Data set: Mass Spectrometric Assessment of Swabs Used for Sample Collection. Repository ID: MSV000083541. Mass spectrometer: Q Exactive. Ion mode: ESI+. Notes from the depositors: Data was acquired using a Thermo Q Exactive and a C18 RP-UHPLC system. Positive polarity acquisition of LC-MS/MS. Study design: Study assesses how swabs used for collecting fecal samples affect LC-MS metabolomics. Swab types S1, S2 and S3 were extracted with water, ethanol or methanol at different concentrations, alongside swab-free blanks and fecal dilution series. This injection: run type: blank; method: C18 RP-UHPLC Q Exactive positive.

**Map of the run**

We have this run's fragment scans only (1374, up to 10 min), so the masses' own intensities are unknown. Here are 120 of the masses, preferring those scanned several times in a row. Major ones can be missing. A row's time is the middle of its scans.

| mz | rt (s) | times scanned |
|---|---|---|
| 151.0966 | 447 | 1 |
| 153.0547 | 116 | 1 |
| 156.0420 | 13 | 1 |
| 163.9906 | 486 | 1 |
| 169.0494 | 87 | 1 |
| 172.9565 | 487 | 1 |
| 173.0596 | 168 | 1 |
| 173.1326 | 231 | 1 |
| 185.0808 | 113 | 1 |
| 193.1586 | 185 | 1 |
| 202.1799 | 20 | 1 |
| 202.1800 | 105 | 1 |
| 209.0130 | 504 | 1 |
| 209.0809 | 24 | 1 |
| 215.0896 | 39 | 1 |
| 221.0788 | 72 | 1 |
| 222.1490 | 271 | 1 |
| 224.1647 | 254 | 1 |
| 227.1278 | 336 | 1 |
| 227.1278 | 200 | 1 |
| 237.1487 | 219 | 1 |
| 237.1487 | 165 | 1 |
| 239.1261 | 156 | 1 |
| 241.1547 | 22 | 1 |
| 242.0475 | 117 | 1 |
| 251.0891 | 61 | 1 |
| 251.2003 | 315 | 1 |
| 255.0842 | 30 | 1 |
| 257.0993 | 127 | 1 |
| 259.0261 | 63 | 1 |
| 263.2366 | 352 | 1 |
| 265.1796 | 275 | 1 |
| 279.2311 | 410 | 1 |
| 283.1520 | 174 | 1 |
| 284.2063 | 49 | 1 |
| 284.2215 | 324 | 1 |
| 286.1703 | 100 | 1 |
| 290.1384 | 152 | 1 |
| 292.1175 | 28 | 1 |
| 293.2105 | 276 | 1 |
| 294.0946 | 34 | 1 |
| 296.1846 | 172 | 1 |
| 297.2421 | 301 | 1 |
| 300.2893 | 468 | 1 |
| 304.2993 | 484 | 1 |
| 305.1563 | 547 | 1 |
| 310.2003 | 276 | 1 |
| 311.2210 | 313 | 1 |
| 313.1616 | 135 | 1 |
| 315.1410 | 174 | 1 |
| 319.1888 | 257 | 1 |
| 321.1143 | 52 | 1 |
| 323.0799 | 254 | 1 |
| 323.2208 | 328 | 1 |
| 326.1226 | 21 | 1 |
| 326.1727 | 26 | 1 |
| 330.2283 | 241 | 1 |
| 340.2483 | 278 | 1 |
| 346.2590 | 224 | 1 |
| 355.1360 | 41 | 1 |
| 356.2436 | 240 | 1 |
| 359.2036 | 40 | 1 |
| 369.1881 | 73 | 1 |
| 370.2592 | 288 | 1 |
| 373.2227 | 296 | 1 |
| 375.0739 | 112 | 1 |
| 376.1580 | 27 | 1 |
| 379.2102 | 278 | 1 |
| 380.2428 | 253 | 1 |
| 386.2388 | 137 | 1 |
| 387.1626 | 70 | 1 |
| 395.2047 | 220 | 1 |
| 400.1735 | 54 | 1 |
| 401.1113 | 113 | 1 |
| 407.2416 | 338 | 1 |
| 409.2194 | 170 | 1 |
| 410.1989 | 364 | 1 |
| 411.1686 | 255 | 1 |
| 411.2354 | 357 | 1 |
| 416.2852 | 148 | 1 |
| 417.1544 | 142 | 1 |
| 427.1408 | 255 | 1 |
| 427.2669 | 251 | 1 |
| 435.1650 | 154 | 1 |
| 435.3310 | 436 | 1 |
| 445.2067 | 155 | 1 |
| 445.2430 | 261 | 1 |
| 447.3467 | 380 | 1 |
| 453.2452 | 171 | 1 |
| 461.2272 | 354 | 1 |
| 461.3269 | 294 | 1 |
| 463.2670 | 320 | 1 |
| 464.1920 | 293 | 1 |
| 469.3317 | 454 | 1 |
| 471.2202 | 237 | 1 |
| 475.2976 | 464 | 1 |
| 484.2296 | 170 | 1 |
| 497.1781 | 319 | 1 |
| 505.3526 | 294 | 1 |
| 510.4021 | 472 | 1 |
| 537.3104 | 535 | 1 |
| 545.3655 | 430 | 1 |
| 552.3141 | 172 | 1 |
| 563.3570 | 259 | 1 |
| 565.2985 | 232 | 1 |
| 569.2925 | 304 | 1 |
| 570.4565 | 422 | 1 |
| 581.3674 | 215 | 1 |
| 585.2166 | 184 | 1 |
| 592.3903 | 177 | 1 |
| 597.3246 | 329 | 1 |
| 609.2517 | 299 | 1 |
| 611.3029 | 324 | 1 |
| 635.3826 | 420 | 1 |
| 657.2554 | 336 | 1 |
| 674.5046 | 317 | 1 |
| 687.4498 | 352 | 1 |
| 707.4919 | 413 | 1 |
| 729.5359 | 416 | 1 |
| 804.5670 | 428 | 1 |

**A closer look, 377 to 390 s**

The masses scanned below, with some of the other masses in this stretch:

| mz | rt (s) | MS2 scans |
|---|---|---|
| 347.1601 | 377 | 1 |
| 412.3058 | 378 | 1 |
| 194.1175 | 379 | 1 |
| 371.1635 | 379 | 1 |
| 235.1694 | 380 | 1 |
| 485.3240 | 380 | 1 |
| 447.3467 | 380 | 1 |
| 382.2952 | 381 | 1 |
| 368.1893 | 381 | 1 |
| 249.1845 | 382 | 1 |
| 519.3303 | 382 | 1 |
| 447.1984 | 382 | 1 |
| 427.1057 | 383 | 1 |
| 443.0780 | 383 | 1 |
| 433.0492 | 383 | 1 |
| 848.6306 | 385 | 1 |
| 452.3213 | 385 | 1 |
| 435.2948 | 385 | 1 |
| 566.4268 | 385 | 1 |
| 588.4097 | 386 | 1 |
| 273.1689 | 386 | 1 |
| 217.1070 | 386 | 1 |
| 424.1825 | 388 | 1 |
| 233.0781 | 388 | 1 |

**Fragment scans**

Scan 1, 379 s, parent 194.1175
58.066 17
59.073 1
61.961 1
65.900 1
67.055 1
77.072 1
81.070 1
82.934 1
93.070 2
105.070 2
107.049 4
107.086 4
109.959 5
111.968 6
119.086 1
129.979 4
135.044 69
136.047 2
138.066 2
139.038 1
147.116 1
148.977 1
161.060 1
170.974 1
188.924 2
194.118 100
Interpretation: Tentatively (4-carboxyphenyl)methyl-trimethylazanium, C[N+](C)(C)Cc1ccc(C(=O)O)cc1 or a related isomer (C11H16NO2, [M]+). (p = 0.52).
Peak formulas, by exact mass:
- 194.118 C11H16NO2+ (precursor)
- 135.044 C8H7O2+ (C3H9N lost)
- 107.086 C8H11+ (C3H5NO2 lost)
- 107.049 C7H7O+ (C4H9NO lost)
- 58.066 C3H8N+ (C8H8O2 lost)
Chance of each structure for C11H16NO2 [M]+:
- 0.47 (4-carboxyphenyl)methyl-trimethylazanium, C[N+](C)(C)Cc1ccc(C(=O)O)cc1
- 0.06 (3-carboxyphenyl)methyl-trimethylazanium, C[N+](C)(C)Cc1cccc(C(=O)O)c1
- 0.47 not listed

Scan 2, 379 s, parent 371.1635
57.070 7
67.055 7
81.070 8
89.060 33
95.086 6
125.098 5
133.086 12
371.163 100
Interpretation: Small ions: 133.086 C6H13O3+, 95.086 C7H11+, 89.060 C4H9O2+, 81.070 C6H9+, 67.055 C5H7+, 57.070 C4H9+. Often a marker: 133.086 (polyethylene glycol unit), 89.060 (polyethylene glycol unit); isomers are possible.

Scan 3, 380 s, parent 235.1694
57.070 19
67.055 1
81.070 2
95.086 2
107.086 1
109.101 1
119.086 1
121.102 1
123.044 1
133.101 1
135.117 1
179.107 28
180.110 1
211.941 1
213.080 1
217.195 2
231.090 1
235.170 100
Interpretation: Likely 3,5-Ditert-butyl-4-hydroxybenzaldehyde, CC(C)(C)c1cc(C=O)cc(C(C)(C)C)c1O (C15H22O2, [M+H]+). (p = 0.87).
Peak formulas, by exact mass:
- 235.170 C15H23O2+ (precursor)
- 179.107 C11H15O2+ (C4H8 lost)
- 123.044 C7H7O2+ (C8H16 lost)
- 95.086 C7H11+ (C8H12O2 lost)
- 81.070 C6H9+ (C9H14O2 lost)
- 57.070 C4H9+ (C11H14O2 lost)
Chance of each structure for C15H22O2 [M+H]+:
- 0.87 3,5-Ditert-butyl-4-hydroxybenzaldehyde, CC(C)(C)c1cc(C=O)cc(C(C)(C)C)c1O
- 0.06 3,5-Di-tert-butylsalicylaldehyde, CC(C)(C)c1cc(C=O)c(O)c(C(C)(C)C)c1
- 0.07 not listed

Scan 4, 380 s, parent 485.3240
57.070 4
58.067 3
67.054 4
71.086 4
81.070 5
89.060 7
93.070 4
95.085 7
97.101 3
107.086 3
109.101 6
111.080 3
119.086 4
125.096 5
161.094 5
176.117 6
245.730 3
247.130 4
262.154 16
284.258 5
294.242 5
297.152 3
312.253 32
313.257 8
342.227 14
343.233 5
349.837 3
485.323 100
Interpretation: Small ions: 125.096 C8H13O+, 119.086 C9H11+, 109.101 C8H13+, 107.086 C8H11+, 97.101 C7H13+, 95.085 C7H11+, 93.070 C7H9+, 89.060 C4H9O2+, 81.070 C6H9+, 71.086 C5H11+, 67.054 C5H7+, 57.070 C4H9+. Often a marker: 89.060 (polyethylene glycol unit); isomers are possible.

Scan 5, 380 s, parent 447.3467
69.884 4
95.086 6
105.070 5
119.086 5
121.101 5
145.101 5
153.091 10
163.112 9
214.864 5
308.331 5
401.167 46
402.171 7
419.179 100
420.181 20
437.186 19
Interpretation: Ion formula C28H47O4+; adduct and structure open. This scan alone may not settle the call. Much of the strong signal is not assigned to this ion.

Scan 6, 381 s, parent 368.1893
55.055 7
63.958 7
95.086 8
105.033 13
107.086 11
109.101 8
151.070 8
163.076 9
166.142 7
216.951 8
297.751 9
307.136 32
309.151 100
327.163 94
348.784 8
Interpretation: Tentative formulas, best first: C19H30NO4S+, score 0.68. The first would be C19H29NO4S as [M+H]+. Under C19H30NO4S+: fragment formulas: 327.163 C17H27O4S+, 309.151 C17H25O3S+, 307.136 C17H23O3S+, 163.076 C10H11O2+, 109.101 C8H13+, 107.086 C8H11+, 105.033 C7H5O+, 95.086 C7H11+, 55.055 C4H7+.

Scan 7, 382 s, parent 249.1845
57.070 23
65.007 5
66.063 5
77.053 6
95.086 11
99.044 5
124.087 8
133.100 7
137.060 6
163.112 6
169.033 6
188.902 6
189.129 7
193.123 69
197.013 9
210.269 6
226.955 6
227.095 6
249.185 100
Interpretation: [M+H]+ of C16H24O2; best candidate, uncertain: 3',5'-Bis(tert-butyl)-4'-hydroxyacetophenone, CC(=O)c1cc(C(C)(C)C)c(O)c(C(C)(C)C)c1. (p = 0.54).
Peak formulas, by exact mass:
- 249.185 C16H25O2+ (precursor)
- 193.123 C12H17O2+ (C4H8 lost)
- 163.112 C11H15O+ (C5H10O lost)
- 137.060 C8H9O2+ (C8H16 lost)
- 133.100 C10H13+ (C6H12O2 lost)
- 99.044 C5H7O2+ (C11H18 lost)
- 95.086 C7H11+ (C9H14O2 lost)
- 57.070 C4H9+ (C12H16O2 lost)
Chance of each structure for C16H24O2 [M+H]+:
- 0.54 3',5'-Bis(tert-butyl)-4'-hydroxyacetophenone, CC(=O)c1cc(C(C)(C)C)c(O)c(C(C)(C)C)c1
- 0.46 not listed

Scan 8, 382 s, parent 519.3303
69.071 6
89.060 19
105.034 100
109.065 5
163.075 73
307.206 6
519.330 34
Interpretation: Tentative formulas, best first: C30H47O7+, score 0.77. The first would be C30H46O7 as [M+H]+. Under C30H47O7+: fragment formulas: 163.075 C10H11O2+, 109.065 C7H9O+, 105.034 C7H5O+, 69.071 C5H9+.

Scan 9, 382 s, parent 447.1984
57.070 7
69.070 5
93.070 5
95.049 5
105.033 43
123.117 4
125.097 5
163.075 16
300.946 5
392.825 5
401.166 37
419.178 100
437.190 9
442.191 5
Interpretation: Small ions: 125.097 C8H13O+, 69.070 C5H9+, 57.070 C4H9+.

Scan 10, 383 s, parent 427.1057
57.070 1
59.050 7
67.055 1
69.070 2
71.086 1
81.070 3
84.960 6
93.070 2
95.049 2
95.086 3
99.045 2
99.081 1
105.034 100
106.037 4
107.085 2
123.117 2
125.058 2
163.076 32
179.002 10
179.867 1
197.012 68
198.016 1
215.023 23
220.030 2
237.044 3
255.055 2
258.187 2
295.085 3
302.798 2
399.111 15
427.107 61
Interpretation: Neutral losses: CO to 399.111. Small ions: 59.050 C3H7O+.

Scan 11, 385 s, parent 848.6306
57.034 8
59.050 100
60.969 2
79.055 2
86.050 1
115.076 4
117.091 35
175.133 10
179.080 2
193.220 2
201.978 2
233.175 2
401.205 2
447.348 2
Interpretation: Likely CC(O)COC(C)COC(C)COC(C)COC(C)COC(C)COC(C)COC(C)COC(C)COC(C)COC(C)COC(C)COC(C)COC(C)CO (C42H86O15, [M+NH4]+). (p = 0.80).
Peak formulas, by exact mass:
- 175.133 C9H19O3+
- 117.091 C6H13O2+
- 59.050 C3H7O+
- 57.034 C3H5O+
Chance of each structure for C42H86O15 [M+NH4]+:
- 0.80 CC(O)COC(C)COC(C)COC(C)COC(C)COC(C)COC(C)COC(C)COC(C)COC(C)COC(C)COC(C)COC(C)COC(C)CO
- 0.20 not listed

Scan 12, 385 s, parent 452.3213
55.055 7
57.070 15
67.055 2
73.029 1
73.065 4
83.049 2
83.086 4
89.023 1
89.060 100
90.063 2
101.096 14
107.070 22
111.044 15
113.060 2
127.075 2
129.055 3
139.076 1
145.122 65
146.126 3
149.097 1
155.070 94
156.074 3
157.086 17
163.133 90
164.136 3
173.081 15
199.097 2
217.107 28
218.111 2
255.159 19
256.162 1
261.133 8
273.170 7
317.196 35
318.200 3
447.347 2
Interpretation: Likely Bis[2-(2-butoxyethoxy)ethyl] hexandioate, CCCCOCCOCCOC(=O)CCCCC(=O)OCCOCCOCCCC (C22H42O8, [M+NH4]+). (p = 0.71).
Peak formulas, by exact mass:
- 217.107 C10H17O5+
- 173.081 C8H13O4+
- 163.133 C8H19O3+
- 157.086 C8H13O3+
- 155.070 C8H11O3+
- 145.122 C8H17O2+
- 111.044 C6H7O2+
- 107.070 C4H11O3+
- 101.096 C6H13O+
- 89.060 C4H9O2+
- 73.065 C4H9O+
- 57.070 C4H9+
- 55.055 C4H7+
Chance of each structure for C22H42O8 [M+NH4]+:
- 0.71 Bis[2-(2-butoxyethoxy)ethyl] hexandioate, CCCCOCCOCCOC(=O)CCCCC(=O)OCCOCCOCCCC
- 0.03 bis[2-(2-butoxyethoxy)ethyl] 2-propylpropanedioate, CCCCOCCOCCOC(=O)C(CCC)C(=O)OCCOCCOCCCC
- 0.26 not listed

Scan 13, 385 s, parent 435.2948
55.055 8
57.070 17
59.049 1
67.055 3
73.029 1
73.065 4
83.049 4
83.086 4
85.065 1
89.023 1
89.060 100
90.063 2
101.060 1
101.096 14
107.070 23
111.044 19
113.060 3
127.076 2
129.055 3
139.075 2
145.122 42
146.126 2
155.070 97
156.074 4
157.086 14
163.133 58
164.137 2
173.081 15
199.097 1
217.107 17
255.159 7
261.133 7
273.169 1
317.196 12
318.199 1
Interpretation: Elutes with scan 12, and together they fit one molecule, C22H42O8, as [M+NH4]+ there and [M+H]+ here. [M+H]+, C22H42O8, CCCCOCCOCCOC(=O)CCCCC(=O)OCCOCCOCCCC, Bis[2-(2-butoxyethoxy)ethyl] hexandioate [level 2].
Peak formulas, by exact mass:
- 317.196 C16H29O6+ (C6H14O2 lost)
- 273.169 C14H25O5+ (C8H18O3 lost)
- 261.133 C12H21O6+ (C10H22O2 lost)
- 217.107 C10H17O5+
- 199.097 C10H15O4+
- 173.081 C8H13O4+
- 163.133 C8H19O3+
- 157.086 C8H13O3+
- 155.070 C8H11O3+
- 145.122 C8H17O2+
- 139.075 C8H11O2+
- 129.055 C6H9O3+
- 127.076 C7H11O2+
- 113.060 C6H9O2+
- 111.044 C6H7O2+
- 107.070 C4H11O3+
- 101.096 C6H13O+
- 89.060 C4H9O2+
- 85.065 C5H9O+
- 83.086 C6H11+
- 83.049 C5H7O+
- 73.065 C4H9O+
- 73.029 C3H5O2+
- 67.055 C5H7+
- 59.049 C3H7O+
- 57.070 C4H9+
- 55.055 C4H7+

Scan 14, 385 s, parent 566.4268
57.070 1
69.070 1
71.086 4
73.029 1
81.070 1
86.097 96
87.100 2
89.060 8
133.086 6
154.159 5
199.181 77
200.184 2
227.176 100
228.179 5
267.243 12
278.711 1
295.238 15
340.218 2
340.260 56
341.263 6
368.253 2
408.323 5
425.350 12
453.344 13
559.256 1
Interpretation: Ion C30H56N5O5+, likely [M+H]+ of C30H55N5O5; structure open. (p = 0.98).
Peak formulas, by exact mass:
- 453.344 C24H45N4O4+ (C6H11NO lost)
- 425.350 C23H45N4O3+ (C7H11NO2 lost)
- 408.323 C23H42N3O3+ (C7H14N2O2 lost)
- 340.260 C18H34N3O3+
- 295.238 C17H31N2O2+
- 267.243 C16H31N2O+
- 227.176 C12H23N2O2+
- 199.181 C11H23N2O+
- 154.159 C10H20N+
- 86.097 C5H12N+
- 71.086 C5H11+
Chance of each structure for C30H55N5O5 [M+H]+:
- 0.19 CC(C)CC1NC(=O)C(CC(C)C)NC(=O)C(CC(C)C)NC(=O)C(CC(C)C)NC(=O)C(CC(C)C)NC1=O
- 0.13 Viscumamide, CCC(C)C1NC(=O)C(CC(C)C)NC(=O)C(C(C)CC)NC(=O)C(CC(C)C)NC(=O)C(CC(C)C)NC1=O
- 0.07 Clavatustide C, CCC(C)C1NC(=O)C(CC(C)C)NC(=O)C(CC(C)C)NC(=O)C(CC(C)C)NC(=O)C(C(C)CC)NC1=O
- 0.07 Cyclo-(L-Ile-Leu-Leu-Leu-Leu), CCC(C)C1NC(=O)C(CC(C)C)NC(=O)C(CC(C)C)NC(=O)C(CC(C)C)NC(=O)C(CC(C)C)NC1=O
- 0.54 not listed

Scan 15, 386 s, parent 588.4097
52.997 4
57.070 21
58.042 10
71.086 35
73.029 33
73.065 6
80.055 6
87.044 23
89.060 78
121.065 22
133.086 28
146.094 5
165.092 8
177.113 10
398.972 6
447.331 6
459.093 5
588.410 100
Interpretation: Comes out with scan 14, and the two masses fit one molecule, C30H55N5O5, as [M+H]+ there and [M+Na]+ here. Tentatively Viscumamide, CCC(C)C1NC(=O)C(CC(C)C)NC(=O)C(C(C)CC)NC(=O)C(CC(C)C)NC(=O)C(CC(C)C)NC1=O or a related isomer (C30H55N5O5, [M+Na]+). Another ion of the same compound would help confirm this. (p = 0.51).
Peak formulas, by exact mass:
- 588.410 C30H55N5NaO5+ (precursor)
- 165.092 C10H13O2+
- 146.094 C8H13NNa+
- 121.065 C8H9O+
- 87.044 C4H7O2+
- 73.065 C4H9O+
- 73.029 C3H5O2+
- 71.086 C5H11+
- 57.070 C4H9+

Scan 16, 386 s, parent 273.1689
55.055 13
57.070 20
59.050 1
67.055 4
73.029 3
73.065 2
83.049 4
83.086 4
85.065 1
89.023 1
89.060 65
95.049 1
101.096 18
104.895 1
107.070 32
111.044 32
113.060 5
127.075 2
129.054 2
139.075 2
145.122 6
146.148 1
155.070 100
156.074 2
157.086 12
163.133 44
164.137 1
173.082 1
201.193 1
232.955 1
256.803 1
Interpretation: Tentative composition C14H25O5+. (p = 0.83).
Peak formulas, by exact mass:
- 163.133 C8H19O3+ (C6H6O2 lost)
- 157.086 C8H13O3+ (C6H12O2 lost)
- 155.070 C8H11O3+ (C6H14O2 lost)
- 145.122 C8H17O2+ (C6H8O3 lost)
- 113.060 C6H9O2+ (C8H16O3 lost)
- 111.044 C6H7O2+ (C8H18O3 lost)
- 107.070 C4H11O3+ (C10H14O2 lost)
- 101.096 C6H13O+ (C8H12O4 lost)
- 89.060 C4H9O2+ (C10H16O3 lost)
- 83.086 C6H11+ (C8H14O5 lost)
- 83.049 C5H7O+ (C9H18O4 lost)
- 57.070 C4H9+
- 55.055 C4H7+
Chance of each structure for C14H26O6 [M+H-H2O]+:
- 0.14 6-[2-(2-butoxyethoxy)ethoxy]-6-oxohexanoic acid, CCCCOCCOCCOC(=O)CCCCC(=O)O
- 0.86 not listed

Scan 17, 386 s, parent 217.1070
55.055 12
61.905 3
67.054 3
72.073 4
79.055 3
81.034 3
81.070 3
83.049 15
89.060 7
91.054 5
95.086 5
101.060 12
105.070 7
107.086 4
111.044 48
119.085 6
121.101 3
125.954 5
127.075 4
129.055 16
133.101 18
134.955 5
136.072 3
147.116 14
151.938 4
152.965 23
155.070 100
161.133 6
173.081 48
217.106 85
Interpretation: Ion C10H17O5+, likely [M+H]+ of C10H16O5; structure open. (p = 0.77).
Peak formulas, by exact mass:
- 217.106 C10H17O5+ (precursor)
- 173.081 C8H13O4+ (C2H4O lost)
- 155.070 C8H11O3+ (C2H6O2 lost)
- 129.055 C6H9O3+ (C4H8O2 lost)
- 119.085 C9H11+
- 111.044 C6H7O2+ (C4H10O3 lost)
- 105.070 C8H9+
- 101.060 C5H9O2+ (C5H8O3 lost)
- 95.086 C7H11+ (C3H6O5 lost)
- 91.054 C7H7+
- 89.060 C4H9O2+ (C6H8O3 lost)
- 83.049 C5H7O+ (C5H10O4 lost)
- 55.055 C4H7+ (C6H10O5 lost)

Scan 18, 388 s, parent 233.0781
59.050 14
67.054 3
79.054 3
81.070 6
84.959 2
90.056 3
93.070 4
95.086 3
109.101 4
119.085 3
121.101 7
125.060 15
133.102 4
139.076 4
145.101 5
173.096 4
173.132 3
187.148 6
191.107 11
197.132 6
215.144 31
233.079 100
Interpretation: Likely inorganic or metal-containing ion. This scan alone may not settle the call. (p = 0.78)

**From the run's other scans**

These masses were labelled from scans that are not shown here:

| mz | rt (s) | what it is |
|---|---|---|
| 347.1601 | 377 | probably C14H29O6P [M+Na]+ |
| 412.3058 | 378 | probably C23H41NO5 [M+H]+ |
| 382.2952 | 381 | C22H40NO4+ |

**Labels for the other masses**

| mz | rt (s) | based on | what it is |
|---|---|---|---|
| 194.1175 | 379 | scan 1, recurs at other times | tentatively (4-carboxyphenyl)methyl-trimethylazanium or an isomer, C11H16NO2 [M]+, usually a lab contaminant (perhaps background, or a peak's tail) |
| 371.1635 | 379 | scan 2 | not assigned |
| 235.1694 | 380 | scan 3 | likely 3,5-Ditert-butyl-4-hydroxybenzaldehyde, C15H22O2 [M+H]+, usually a lab contaminant |
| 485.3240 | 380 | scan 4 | not assigned |
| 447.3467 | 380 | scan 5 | probably C28H47O4+ (the spectrum may be mixed) |
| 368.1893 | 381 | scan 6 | not assigned |
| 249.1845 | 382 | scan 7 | tentatively 3',5'-Bis(tert-butyl)-4'-hydroxyacetophenone, C16H24O2 [M+H]+, usually a lab contaminant |
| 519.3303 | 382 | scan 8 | not assigned |
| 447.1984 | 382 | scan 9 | not assigned |
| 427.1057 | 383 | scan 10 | not assigned |
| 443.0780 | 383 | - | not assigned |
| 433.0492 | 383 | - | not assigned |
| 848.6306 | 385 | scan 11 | likely CC(O)COC(C)COC(C)COC(C)COC(C)COC(C)COC(C)COC(C)COC(C)COC(C)COC(C)COC(C)COC(C)COC(C)CO, C42H86O15 [M+NH4]+, usually a lab contaminant |
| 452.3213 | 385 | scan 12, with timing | probably [M+NH4]+ of the molecule that gives 435.2948 (putatively Bis[2-(2-butoxyethoxy)ethyl] hexandioate), usually a lab contaminant |
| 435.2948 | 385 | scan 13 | putatively Bis[2-(2-butoxyethoxy)ethyl] hexandioate, C22H42O8 [M+H]+, usually a lab contaminant |
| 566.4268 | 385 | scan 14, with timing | probably [M+H]+ of the molecule that gives 588.4097 (tentatively Viscumamide or an isomer) |
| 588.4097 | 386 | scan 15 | tentatively Viscumamide or an isomer, C30H55N5O5 [M+Na]+ |
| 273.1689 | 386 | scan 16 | tentatively C14H25O5+ |
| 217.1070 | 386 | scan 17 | probably C10H16O5 [M+H]+ |
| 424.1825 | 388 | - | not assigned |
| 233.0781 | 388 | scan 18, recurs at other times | probably an inorganic or metal-containing ion (perhaps background, or a peak's tail) |

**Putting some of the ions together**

- At 385 s, 2 masses probably come from one molecule, putatively Bis[2-(2-butoxyethoxy)ethyl] hexandioate (C22H42O8), usually a lab contaminant: 435.2948 [M+H]+ and 452.3213 [M+NH4]+.
- At 386 s, 2 masses probably come from one molecule, tentatively Viscumamide or an isomer (C30H55N5O5): 588.4097 [M+Na]+ and 566.4268 [M+H]+.